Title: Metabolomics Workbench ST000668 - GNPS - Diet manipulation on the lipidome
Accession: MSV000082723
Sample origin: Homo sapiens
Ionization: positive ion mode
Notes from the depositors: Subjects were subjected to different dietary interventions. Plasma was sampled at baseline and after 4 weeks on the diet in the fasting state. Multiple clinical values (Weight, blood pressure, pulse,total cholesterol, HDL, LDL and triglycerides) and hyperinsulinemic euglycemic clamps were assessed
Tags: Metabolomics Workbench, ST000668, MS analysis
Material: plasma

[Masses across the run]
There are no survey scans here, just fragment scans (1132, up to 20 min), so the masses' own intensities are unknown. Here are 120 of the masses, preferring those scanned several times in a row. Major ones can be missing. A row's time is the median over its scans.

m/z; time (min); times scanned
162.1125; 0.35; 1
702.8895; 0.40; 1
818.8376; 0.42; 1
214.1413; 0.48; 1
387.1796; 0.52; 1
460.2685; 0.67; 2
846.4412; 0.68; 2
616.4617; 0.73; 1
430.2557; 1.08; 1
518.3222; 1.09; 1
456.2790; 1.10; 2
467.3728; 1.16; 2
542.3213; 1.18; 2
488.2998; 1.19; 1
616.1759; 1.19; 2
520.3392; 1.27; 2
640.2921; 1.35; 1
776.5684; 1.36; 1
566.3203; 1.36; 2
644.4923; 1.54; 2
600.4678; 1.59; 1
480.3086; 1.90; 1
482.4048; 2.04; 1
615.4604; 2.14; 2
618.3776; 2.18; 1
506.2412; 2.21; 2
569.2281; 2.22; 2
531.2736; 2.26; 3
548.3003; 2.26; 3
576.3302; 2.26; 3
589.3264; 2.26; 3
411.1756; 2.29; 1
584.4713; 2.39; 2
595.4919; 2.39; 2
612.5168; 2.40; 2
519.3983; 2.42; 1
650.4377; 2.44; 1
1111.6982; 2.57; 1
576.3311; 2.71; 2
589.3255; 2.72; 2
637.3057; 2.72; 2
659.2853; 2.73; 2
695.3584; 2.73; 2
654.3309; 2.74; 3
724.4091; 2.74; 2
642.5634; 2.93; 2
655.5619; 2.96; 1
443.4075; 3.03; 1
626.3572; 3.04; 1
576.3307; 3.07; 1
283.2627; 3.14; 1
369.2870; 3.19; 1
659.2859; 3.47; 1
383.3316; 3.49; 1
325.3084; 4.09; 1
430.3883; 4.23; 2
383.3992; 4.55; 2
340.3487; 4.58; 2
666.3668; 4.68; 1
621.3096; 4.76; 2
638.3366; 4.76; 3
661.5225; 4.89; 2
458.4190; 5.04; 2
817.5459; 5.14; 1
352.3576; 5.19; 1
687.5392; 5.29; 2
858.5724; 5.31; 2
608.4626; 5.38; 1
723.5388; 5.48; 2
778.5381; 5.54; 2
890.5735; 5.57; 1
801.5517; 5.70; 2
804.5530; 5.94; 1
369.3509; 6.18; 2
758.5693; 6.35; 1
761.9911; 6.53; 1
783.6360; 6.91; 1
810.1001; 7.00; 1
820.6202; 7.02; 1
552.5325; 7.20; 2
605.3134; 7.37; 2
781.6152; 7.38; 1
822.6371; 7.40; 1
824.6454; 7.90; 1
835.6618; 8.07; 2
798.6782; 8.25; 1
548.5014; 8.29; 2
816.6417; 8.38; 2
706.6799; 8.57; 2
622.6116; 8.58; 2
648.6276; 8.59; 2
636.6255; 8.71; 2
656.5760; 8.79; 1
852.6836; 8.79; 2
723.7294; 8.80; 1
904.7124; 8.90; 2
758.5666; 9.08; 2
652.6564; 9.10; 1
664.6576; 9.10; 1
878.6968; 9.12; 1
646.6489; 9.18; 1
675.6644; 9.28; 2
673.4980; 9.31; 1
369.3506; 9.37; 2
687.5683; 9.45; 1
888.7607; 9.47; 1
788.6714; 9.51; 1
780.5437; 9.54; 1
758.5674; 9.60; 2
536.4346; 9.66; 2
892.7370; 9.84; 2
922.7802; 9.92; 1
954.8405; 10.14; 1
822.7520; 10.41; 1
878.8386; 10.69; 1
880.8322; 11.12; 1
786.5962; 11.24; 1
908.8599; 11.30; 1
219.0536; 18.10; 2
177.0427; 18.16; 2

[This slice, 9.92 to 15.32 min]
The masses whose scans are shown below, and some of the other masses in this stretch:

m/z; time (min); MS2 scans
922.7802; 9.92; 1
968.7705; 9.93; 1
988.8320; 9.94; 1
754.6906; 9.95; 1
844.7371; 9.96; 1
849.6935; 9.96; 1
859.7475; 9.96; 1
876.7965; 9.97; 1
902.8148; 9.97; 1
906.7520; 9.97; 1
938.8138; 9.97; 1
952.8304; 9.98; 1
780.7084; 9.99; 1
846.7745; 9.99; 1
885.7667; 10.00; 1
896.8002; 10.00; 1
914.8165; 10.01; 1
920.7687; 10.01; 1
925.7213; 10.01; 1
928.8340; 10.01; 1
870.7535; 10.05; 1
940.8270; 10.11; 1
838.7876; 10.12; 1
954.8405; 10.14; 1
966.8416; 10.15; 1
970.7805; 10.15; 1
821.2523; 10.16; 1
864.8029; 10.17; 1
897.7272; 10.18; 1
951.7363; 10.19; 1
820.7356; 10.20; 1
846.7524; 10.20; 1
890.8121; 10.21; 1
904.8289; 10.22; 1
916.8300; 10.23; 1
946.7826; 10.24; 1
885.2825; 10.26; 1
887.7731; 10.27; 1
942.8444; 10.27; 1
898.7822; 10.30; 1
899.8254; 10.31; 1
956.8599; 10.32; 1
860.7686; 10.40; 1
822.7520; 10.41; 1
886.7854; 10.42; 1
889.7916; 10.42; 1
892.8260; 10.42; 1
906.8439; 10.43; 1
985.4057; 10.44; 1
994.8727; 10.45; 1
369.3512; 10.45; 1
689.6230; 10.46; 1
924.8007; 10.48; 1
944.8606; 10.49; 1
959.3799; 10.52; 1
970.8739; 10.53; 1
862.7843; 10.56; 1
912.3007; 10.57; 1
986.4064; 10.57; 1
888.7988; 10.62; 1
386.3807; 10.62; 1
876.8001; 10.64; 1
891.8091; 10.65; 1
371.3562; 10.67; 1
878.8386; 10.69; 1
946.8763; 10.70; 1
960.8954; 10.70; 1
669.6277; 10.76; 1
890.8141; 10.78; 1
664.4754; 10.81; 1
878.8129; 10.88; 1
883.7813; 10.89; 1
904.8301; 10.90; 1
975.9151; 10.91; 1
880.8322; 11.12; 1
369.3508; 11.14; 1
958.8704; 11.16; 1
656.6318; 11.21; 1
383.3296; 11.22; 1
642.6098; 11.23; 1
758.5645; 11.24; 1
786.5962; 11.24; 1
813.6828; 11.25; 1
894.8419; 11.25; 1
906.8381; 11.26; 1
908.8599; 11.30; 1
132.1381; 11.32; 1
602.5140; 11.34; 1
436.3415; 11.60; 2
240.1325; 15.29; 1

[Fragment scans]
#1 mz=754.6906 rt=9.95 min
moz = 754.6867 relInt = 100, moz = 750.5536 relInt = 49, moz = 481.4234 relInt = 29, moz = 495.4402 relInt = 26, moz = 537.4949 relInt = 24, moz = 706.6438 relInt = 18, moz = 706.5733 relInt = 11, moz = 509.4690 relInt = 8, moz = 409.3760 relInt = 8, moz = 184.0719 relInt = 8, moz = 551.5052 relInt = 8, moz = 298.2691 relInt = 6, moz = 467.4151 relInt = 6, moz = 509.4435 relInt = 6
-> triacylglycerol; TG 43:0; C46H88O6; [M+NH4]+.
Annotated peaks: 754.6867 = C46H92NO6+ precursor; 551.5052 = C35H67O4+; 495.4402 = C31H59O4+; 481.4234 = C30H57O4+

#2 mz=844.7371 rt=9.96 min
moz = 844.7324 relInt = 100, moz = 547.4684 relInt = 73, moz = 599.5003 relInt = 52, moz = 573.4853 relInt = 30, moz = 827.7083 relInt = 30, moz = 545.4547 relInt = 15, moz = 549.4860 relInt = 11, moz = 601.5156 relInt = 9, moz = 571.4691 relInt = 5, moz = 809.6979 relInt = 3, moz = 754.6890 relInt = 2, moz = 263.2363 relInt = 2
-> Level 3: TG 50:4 | C53H94O6 | [M+NH4]+.
Annotated peaks: 844.7324 = C53H98NO6+ precursor; 827.7083 = C53H95O6+ (NH3 lost); 601.5156 = C39H69O4+; 599.5003 = C39H67O4+; 573.4853 = C37H65O4+; 571.4691 = C37H63O4+; 549.4860 = C35H65O4+; 547.4684 = C35H63O4+; 545.4547 = C35H61O4+

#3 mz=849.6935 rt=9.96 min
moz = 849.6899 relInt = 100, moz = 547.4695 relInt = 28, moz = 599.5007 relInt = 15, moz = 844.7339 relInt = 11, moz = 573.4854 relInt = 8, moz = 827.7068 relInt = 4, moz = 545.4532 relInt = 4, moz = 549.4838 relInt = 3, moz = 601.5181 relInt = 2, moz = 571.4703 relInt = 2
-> Comes out with scan 2, and the two masses fit one molecule, C53H94O6, as [M+NH4]+ there and [M+Na]+ here. The ion is then C53H94NaO6+.

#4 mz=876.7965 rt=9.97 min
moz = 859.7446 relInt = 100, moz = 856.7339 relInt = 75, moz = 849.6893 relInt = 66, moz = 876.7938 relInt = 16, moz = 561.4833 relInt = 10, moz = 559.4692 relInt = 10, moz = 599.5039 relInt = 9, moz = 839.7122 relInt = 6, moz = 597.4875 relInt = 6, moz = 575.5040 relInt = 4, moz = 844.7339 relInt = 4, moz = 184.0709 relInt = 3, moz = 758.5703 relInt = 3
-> Best ion formula, uncertain: C55H106NO6+. A better scan would help confirm this. Much of the strong signal is not assigned to this ion.

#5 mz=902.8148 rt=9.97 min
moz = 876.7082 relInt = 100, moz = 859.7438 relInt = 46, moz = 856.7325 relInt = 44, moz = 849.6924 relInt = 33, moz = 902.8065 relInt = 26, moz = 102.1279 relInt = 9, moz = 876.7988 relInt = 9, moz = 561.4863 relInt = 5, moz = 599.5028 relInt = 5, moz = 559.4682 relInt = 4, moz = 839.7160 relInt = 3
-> Best ion formula, uncertain: C57H108NO6+. Much of the strong signal is not assigned to this ion.

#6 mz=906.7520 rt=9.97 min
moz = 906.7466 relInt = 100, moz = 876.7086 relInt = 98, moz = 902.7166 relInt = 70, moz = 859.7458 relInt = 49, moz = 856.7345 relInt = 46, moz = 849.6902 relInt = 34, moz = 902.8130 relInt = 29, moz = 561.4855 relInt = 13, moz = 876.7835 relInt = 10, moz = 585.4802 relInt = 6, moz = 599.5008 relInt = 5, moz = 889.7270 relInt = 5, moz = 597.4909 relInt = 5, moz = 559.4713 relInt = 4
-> Best ion formula, uncertain: C58H100NO6+. (p = 0.83).
Annotated peaks: 906.7466 = C58H100NO6+ precursor; 889.7270 = C58H97O6+ (NH3 lost); 876.7086 = C56H94NO6+ (C2H6 lost); 859.7458 = C57H97NO4+•; 856.7345 = C54H98NO6+ (C4H2 lost); 849.6902 = C55H93O6+ (C3H7N lost); 599.5008 = C39H67O4+; 597.4909 = C39H65O4+; 561.4855 = C36H65O4+; 559.4713 = C36H63O4+

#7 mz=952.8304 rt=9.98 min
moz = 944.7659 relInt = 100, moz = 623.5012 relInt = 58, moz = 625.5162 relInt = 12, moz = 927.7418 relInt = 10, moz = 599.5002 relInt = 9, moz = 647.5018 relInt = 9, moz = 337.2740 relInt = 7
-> Ion formula C61H110NO6+; adduct and structure open. Much of the strong signal is not assigned to this ion.

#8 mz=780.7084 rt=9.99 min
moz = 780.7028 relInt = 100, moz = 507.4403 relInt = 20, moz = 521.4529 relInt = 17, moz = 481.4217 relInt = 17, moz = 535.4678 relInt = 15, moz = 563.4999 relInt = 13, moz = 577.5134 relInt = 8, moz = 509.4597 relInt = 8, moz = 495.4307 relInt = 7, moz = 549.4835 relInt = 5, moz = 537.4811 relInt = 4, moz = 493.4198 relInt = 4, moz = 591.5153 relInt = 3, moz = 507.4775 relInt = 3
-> Ion formula C48H94NO6+; adduct and structure open. (p = 1.00).
Annotated peaks: 780.7028 = C48H94NO6+ precursor; 563.4999 = C36H67O4+; 549.4835 = C35H65O4+; 535.4678 = C34H63O4+; 521.4529 = C33H61O4+; 509.4597 = C32H61O4+; 507.4775 = C33H63O3+; 507.4403 = C32H59O4+; 481.4217 = C30H57O4+

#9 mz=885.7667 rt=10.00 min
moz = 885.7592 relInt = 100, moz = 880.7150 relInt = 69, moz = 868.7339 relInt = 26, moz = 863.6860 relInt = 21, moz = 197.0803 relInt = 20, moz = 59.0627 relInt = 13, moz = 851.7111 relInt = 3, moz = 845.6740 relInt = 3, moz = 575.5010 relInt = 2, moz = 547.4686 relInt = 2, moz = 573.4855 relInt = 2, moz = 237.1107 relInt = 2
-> Best ion formula, uncertain: C55H101N2O6+. This ion alone may not settle the call.

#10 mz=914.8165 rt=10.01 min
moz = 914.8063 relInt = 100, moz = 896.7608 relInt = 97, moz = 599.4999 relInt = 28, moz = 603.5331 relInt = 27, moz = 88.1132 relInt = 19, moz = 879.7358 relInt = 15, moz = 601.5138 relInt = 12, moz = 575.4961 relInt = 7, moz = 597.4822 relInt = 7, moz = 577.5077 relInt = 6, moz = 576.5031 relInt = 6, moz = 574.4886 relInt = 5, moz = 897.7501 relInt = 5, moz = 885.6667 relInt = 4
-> Ion formula C58H108NO6+; adduct and structure open. A better scan would help confirm this.

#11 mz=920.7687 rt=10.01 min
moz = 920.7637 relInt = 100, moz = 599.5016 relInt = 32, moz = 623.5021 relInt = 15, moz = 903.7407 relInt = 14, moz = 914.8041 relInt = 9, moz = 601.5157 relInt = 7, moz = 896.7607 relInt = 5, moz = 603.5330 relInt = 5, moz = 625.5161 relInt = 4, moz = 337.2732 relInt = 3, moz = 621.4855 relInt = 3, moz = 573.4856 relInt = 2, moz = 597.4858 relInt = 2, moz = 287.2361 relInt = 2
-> [M+NH4]+ of TG 56:8, C59H98O6 (rule-based lipid annotation).
Annotated peaks: 920.7637 = C59H102NO6+ precursor; 903.7407 = C59H99O6+ (NH3 lost); 625.5161 = C41H69O4+; 623.5021 = C41H67O4+; 621.4855 = C41H65O4+; 603.5330 = C39H71O4+; 601.5157 = C39H69O4+; 599.5016 = C39H67O4+; 597.4858 = C39H65O4+; 573.4856 = C37H65O4+; 337.2732 = C21H37O3+; 287.2361 = C20H31O+

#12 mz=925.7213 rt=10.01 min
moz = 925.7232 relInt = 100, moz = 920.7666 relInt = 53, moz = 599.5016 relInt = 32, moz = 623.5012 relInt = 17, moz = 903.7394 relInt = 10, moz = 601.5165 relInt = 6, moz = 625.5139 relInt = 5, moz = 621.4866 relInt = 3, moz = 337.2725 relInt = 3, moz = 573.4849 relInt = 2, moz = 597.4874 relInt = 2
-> Appears at about the same time as scan 11, and the two masses fit one molecule, C59H98O6, as [M+NH4]+ there and [M+Na]+ here. So this ion is probably C59H98NaO6+.

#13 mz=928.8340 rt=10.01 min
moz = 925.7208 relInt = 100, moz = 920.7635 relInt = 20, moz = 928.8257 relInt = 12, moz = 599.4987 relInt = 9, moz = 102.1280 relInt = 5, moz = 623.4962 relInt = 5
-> Ion formula C59H110NO6+; adduct and structure open. A better scan would help confirm this. Much of the strong signal is not assigned to this ion.

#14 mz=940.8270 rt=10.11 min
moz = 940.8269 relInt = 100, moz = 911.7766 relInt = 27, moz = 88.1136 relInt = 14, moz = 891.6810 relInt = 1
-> Best ion formula, uncertain: C60H110NO6+. A better scan would help confirm this.

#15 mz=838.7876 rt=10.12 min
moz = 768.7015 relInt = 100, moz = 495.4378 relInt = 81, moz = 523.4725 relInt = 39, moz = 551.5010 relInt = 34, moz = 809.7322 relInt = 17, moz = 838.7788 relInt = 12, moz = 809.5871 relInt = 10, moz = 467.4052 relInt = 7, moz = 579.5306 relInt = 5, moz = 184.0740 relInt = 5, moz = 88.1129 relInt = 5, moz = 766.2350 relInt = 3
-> Best ion formula, uncertain: C52H104NO6+. (p = 0.76).
Annotated peaks: 838.7788 = C52H104NO6+ precursor; 768.7015 = C47H94NO6+ (C5H10 lost); 579.5306 = C37H71O4+; 551.5010 = C35H67O4+; 523.4725 = C33H63O4+; 495.4378 = C31H59O4+

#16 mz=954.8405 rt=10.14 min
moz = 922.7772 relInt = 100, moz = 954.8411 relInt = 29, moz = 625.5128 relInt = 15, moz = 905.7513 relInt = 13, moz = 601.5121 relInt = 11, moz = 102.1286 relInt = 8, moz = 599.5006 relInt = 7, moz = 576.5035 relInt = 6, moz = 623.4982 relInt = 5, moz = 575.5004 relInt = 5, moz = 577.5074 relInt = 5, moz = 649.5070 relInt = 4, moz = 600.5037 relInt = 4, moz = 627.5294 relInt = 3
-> Best ion formula, uncertain: C61H112NO6+. A better scan would help confirm this. Much of the strong signal is not assigned to this ion.

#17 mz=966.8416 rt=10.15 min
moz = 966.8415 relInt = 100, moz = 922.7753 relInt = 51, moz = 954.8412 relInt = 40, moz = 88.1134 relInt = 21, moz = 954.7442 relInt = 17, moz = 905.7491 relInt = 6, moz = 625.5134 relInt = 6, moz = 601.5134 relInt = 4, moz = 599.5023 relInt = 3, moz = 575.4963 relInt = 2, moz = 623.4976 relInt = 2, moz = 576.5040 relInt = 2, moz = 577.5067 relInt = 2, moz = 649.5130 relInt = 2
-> Best ion formula, uncertain: C62H112NO6+. A better scan would help confirm this.

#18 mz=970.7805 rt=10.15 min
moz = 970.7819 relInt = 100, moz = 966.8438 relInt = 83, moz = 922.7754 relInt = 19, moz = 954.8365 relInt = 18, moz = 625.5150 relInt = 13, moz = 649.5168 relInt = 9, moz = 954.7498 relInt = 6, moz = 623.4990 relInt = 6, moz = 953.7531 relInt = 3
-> Ion formula C63H104NO6+; adduct and structure open.

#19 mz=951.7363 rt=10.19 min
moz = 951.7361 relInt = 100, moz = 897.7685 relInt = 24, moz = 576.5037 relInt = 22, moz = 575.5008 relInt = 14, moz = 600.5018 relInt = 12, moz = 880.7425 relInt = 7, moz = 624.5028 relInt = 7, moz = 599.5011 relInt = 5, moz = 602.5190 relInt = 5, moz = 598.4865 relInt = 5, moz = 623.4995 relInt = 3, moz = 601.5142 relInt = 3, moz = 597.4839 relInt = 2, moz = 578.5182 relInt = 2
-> Ion formula C61H100NaO6+; adduct and structure open. This ion alone may not settle the call.

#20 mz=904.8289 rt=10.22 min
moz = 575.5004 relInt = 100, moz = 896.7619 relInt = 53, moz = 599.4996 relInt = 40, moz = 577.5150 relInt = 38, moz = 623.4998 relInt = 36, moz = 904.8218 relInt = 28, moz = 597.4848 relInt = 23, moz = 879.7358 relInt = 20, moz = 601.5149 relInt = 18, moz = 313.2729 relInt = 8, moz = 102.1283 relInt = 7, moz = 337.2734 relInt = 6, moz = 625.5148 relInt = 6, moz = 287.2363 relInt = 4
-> Best ion formula, uncertain: C57H110NO6+.

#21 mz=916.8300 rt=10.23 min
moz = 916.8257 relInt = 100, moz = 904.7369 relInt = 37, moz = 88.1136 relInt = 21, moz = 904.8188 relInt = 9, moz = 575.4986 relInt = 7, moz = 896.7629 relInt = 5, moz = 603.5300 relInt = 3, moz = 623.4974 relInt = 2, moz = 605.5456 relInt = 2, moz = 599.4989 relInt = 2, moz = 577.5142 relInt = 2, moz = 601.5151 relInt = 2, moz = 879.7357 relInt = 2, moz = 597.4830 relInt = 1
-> Best ion formula, uncertain: C58H110NO6+.

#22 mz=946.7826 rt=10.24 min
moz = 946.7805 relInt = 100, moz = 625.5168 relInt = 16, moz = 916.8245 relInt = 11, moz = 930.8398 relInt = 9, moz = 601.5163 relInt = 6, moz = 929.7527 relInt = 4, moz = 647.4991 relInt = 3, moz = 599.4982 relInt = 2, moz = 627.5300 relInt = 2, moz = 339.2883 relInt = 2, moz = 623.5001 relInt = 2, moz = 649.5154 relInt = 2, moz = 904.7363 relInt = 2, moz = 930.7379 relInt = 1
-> Level 3: TG 58:9 | C61H100O6 | [M+NH4]+.
Annotated peaks: 946.7805 = C61H104NO6+ precursor; 929.7527 = C61H101O6+ (NH3 lost); 904.7363 = C58H98NO6+ (C3H6 lost); 649.5154 = C43H69O4+; 647.4991 = C43H67O4+; 627.5300 = C41H71O4+; 625.5168 = C41H69O4+; 623.5001 = C41H67O4+; 601.5163 = C39H69O4+; 339.2883 = C21H39O3+

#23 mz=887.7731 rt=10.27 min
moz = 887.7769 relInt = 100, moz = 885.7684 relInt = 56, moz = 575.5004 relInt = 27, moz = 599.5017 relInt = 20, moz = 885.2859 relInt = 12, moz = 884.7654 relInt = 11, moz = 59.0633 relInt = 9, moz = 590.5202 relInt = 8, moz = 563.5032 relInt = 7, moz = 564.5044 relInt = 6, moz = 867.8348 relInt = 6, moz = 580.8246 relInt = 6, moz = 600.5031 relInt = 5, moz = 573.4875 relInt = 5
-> Best ion formula, uncertain: C55H103N2O6+. This ion alone may not settle the call.

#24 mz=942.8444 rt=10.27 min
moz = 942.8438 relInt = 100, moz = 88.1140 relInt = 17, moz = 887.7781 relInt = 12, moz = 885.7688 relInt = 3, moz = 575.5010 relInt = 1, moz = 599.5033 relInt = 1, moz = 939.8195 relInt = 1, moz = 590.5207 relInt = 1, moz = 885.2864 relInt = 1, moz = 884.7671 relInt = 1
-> Best ion formula, uncertain: C60H112NO6+.

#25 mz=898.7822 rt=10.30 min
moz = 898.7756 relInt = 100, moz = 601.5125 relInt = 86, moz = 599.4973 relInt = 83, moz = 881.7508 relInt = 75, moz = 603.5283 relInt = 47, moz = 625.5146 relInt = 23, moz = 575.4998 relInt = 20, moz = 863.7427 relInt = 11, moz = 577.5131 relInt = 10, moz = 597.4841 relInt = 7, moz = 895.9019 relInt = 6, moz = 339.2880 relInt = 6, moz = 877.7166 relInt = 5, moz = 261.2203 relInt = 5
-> The ion is best explained as C57H104NO6+.
Annotated peaks: 898.7756 = C57H104NO6+ precursor; 863.7427 = C57H99O5+ (H2O + NH3 lost); 625.5146 = C41H69O4+; 597.4841 = C39H65O4+; 575.4998 = C37H67O4+; 339.2880 = C21H39O3+; 261.2203 = C18H29O+

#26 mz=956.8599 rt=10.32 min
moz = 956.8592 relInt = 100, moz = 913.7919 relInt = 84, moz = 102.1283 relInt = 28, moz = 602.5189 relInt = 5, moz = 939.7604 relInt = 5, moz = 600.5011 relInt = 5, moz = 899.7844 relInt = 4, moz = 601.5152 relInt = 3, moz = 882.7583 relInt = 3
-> Best ion formula, uncertain: C61H114NO6+. A better scan would help confirm this.

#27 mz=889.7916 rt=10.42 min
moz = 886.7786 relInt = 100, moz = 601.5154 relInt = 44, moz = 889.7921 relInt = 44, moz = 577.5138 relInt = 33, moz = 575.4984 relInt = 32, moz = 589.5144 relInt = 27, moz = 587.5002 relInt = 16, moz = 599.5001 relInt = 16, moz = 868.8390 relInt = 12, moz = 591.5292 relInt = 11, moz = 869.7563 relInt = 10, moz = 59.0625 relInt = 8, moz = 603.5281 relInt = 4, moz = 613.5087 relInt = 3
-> Best ion formula, uncertain: C55H105N2O6+. This ion alone may not settle the call. (p = 0.75).
Annotated peaks: 889.7921 = C55H105N2O6+ precursor; 599.5001 = C34H67N2O6+; 591.5292 = C33H71N2O6+; 577.5138 = C32H69N2O6+; 575.4984 = C32H67N2O6+

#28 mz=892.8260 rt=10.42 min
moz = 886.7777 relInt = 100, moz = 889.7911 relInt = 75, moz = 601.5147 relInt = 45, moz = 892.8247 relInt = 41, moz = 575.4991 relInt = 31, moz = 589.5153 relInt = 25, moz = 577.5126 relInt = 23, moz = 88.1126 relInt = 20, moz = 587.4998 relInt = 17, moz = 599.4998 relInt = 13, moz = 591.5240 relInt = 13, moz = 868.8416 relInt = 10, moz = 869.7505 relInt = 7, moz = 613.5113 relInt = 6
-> Best ion formula, uncertain: C56H110NO6+. A better scan would help confirm this. Much of the strong signal is not assigned to this ion.

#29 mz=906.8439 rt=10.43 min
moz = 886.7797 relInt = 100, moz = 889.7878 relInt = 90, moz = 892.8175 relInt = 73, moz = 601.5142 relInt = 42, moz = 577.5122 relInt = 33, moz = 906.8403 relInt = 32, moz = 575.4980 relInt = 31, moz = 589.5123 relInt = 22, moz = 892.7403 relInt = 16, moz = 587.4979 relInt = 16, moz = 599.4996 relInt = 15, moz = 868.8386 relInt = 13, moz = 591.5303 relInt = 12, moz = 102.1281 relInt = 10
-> Best ion formula, uncertain: C57H112NO6+. A better scan would help confirm this. Much of the strong signal is not assigned to this ion.

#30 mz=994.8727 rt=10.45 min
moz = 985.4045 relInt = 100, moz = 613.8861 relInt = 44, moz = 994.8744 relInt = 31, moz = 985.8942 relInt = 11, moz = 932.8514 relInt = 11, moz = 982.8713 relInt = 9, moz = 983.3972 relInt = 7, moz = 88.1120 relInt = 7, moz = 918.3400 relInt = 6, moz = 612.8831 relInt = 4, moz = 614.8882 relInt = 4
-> Best ion formula, uncertain: C64H116NO6+. A better scan would help confirm this. Much of the strong signal is not assigned to this ion.

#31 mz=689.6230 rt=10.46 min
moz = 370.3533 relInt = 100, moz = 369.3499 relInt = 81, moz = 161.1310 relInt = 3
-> Best ion formula, uncertain: C48H81O2+.

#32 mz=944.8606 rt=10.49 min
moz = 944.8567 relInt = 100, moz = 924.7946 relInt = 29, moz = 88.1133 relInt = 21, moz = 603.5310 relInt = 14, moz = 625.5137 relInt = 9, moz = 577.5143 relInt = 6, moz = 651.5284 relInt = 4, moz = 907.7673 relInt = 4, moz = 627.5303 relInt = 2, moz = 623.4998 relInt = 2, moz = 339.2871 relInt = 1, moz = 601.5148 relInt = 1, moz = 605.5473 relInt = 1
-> Ion formula C60H114NO6+; adduct and structure open.

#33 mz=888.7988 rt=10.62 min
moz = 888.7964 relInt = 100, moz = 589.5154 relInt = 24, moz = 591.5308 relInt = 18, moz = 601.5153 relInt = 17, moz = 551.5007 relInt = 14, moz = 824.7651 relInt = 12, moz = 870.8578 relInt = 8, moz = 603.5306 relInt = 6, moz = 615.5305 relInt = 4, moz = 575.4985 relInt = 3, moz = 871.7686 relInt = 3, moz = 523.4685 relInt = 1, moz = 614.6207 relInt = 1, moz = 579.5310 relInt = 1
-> Ion formula C56H106NO6+; adduct and structure open. (p = 1.00).
Annotated peaks: 888.7964 = C56H106NO6+ precursor; 871.7686 = C56H103O6+ (NH3 lost); 824.7651 = C51H102NO6+ (C5H4 lost); 615.5305 = C40H71O4+; 614.6207 = C42H80NO+; 603.5306 = C39H71O4+; 601.5153 = C39H69O4+; 591.5308 = C38H71O4+; 589.5154 = C38H69O4+; 579.5310 = C37H71O4+; 551.5007 = C35H67O4+; 523.4685 = C33H63O4+

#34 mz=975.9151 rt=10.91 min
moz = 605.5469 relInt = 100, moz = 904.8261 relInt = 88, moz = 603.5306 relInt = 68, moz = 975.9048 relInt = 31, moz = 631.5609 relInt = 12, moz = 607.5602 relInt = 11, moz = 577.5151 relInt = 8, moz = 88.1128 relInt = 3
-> Best ion formula, uncertain: C62H120NO6+. The selected precursor is its M+1 isotope peak. (p = 0.76)

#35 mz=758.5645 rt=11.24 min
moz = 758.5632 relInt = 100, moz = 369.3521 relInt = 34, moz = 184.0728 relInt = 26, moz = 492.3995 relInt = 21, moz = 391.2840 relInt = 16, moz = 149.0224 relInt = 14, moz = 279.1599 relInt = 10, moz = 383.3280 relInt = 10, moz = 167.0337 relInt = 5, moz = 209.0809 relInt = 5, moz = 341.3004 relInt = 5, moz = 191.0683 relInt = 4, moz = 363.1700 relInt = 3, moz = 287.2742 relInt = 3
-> Level 3: PC 34:2 | C42H80NO8P | [M+H]+. Sum composition; the individual chains are not resolved.
Annotated peaks: 758.5632 = C42H81NO8P+ precursor; 391.2840 = C24H39O4+; 383.3280 = C27H43O+; 369.3521 = C27H45+; 363.1700 = C20H28O4P+; 287.2742 = C21H35+; 279.1599 = C16H23O4+; 209.0809 = C11H13O4+; 184.0728 = C5H15NO4P+; 167.0337 = C8H7O4+; 149.0224 = C8H5O3+

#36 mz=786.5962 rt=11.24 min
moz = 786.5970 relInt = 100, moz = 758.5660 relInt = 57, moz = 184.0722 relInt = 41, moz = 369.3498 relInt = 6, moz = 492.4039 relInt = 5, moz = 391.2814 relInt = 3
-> [M+H]+ of PC 36:2, C44H84NO8P (rule-based lipid annotation). Only the total of carbons and double bonds is known.
Annotated peaks: 786.5970 = C44H85NO8P+ precursor; 758.5660 = C42H81NO8P+ (C2H4 lost); 492.4039 = C30H54NO4+; 391.2814 = C24H39O4+; 369.3498 = C27H45+; 184.0722 = C5H15NO4P+

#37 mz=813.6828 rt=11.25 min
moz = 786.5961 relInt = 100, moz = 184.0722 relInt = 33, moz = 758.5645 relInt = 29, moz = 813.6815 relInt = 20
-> Best ion formula, uncertain: C47H94N2O6P+. Much of the strong signal is not assigned to this ion.

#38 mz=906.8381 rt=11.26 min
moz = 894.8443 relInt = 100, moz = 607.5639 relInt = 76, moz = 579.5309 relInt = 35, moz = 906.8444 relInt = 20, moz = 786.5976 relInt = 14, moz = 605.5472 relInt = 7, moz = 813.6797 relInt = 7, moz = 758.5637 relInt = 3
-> Best ion formula, uncertain: C57H112NO6+. (p = 0.86). Likely class: Glycerolipids.
Annotated peaks: 906.8444 = C57H112NO6+ precursor; 607.5639 = C39H75O4+; 605.5472 = C39H73O4+; 579.5309 = C37H71O4+

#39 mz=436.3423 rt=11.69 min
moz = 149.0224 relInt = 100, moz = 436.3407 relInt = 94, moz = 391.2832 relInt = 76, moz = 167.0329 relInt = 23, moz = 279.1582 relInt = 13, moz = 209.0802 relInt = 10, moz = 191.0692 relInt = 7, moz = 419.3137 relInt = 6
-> Likely formula C26H42O4 ([M+NH4]+, ion C26H46NO4+). (p = 0.94).
Annotated peaks: 436.3407 = C26H46NO4+ precursor; 419.3137 = C26H43O4+ (NH3 lost); 391.2832 = C24H39O4+ (C2H7N lost); 279.1582 = C16H23O4+; 209.0802 = C11H13O4+; 191.0692 = C11H11O3+; 167.0329 = C8H7O4+; 149.0224 = C8H5O3+

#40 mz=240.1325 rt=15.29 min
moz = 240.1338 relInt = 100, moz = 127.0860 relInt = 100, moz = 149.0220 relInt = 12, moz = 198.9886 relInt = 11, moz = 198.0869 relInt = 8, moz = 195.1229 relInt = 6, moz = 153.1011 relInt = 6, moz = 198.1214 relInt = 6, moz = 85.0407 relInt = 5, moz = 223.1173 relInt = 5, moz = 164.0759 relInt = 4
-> Small ions: 85.0407 C3H5N2O+. Ranked ion formulas (unconfirmed): C11H18N3O3+, score 0.09. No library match.

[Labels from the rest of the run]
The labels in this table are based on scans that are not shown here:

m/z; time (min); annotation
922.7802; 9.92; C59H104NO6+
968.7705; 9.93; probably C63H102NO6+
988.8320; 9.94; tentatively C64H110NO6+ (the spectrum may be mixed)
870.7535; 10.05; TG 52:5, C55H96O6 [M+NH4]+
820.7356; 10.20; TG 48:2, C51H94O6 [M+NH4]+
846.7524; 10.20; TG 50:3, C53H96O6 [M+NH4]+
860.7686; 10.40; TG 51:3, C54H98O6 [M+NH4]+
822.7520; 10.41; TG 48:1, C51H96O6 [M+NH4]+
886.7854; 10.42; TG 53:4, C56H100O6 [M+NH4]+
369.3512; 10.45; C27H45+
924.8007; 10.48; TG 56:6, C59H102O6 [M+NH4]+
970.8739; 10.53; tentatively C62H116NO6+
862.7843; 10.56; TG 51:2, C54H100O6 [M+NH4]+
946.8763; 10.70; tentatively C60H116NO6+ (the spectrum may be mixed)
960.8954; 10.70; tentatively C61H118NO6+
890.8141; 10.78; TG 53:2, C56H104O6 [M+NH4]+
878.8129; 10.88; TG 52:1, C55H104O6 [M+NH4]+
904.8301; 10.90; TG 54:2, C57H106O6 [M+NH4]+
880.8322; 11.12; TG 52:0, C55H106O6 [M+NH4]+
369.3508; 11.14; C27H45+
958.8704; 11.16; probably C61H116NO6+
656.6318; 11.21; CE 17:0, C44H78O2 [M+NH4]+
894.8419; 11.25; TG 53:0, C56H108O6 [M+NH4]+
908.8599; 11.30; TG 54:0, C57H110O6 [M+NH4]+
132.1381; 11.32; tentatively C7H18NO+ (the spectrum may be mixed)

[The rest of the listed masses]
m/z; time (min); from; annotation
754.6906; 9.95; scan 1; TG 43:0, C46H88O6 [M+NH4]+
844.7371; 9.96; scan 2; TG 50:4, C53H94O6 [M+NH4]+
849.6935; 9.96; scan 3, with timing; probably [M+Na]+ of the molecule that gives 844.7371 (TG 50:4)
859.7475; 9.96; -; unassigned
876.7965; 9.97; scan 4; tentatively C55H106NO6+ (the spectrum may be mixed)
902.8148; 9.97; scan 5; tentatively C57H108NO6+ (the spectrum may be mixed)
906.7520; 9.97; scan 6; tentatively C58H100NO6+
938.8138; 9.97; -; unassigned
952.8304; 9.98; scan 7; probably C61H110NO6+ (the spectrum may be mixed)
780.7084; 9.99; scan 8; C48H94NO6+
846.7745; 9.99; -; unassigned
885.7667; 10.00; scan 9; tentatively C55H101N2O6+
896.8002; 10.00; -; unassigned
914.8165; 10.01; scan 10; probably C58H108NO6+
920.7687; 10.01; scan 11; TG 56:8, C59H98O6 [M+NH4]+
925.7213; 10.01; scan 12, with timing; probably [M+Na]+ of the molecule that gives 920.7687 (TG 56:8)
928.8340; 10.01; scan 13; probably C59H110NO6+ (the spectrum may be mixed)
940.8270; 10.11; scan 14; tentatively C60H110NO6+
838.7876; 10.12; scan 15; tentatively C52H104NO6+
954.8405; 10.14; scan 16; tentatively C61H112NO6+ (the spectrum may be mixed)
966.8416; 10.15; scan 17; tentatively C62H112NO6+
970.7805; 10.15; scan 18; probably C63H104NO6+
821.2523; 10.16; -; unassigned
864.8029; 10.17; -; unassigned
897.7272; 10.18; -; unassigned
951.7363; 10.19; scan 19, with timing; probably [M+Na]+ of the molecule that gives 946.7826 (TG 58:9)
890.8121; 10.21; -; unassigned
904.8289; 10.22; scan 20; tentatively C57H110NO6+
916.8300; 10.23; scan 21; tentatively C58H110NO6+
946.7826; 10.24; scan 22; TG 58:9, C61H100O6 [M+NH4]+
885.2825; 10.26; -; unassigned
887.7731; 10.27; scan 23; tentatively C55H103N2O6+
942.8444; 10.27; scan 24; tentatively C60H112NO6+
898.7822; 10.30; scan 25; C57H104NO6+
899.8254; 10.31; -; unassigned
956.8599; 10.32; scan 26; tentatively C61H114NO6+
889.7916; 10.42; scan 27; tentatively C55H105N2O6+
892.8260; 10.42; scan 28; tentatively C56H110NO6+ (the spectrum may be mixed)
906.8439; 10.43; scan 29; tentatively C57H112NO6+ (the spectrum may be mixed)
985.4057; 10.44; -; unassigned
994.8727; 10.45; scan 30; tentatively C64H116NO6+ (the spectrum may be mixed)
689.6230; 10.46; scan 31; tentatively C48H81O2+
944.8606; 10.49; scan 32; probably C60H114NO6+
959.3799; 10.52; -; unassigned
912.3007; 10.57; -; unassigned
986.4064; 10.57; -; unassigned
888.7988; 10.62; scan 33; C56H106NO6+
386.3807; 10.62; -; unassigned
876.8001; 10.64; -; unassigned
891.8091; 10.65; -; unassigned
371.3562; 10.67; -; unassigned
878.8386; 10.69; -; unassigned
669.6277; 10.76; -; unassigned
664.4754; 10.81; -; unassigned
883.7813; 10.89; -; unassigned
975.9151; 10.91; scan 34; perhaps an isotope peak of C62H120NO6+
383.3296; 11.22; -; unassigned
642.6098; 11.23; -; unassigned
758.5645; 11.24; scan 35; PC 34:2, C42H80NO8P [M+H]+
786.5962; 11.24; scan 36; PC 36:2, C44H84NO8P [M+H]+
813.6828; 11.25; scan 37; tentatively C47H94N2O6P+ (the spectrum may be mixed)
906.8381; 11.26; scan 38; tentatively C57H112NO6+
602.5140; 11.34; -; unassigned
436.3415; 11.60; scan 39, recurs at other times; probably C26H42O4 [M+NH4]+ (perhaps background, or a peak's tail)
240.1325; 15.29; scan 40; unassigned

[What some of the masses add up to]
- At 9.96 min, 2 masses probably come from one molecule, TG 50:4 (C53H94O6): 844.7371 [M+NH4]+ and 849.6935 [M+Na]+.
- At 10.01 min, 2 masses probably come from one molecule, TG 56:8 (C59H98O6): 920.7687 [M+NH4]+ and 925.7213 [M+Na]+.
- At 10.24 min, 2 masses probably come from one molecule, TG 58:9 (C61H100O6): 946.7826 [M+NH4]+ and 951.7363 [M+Na]+.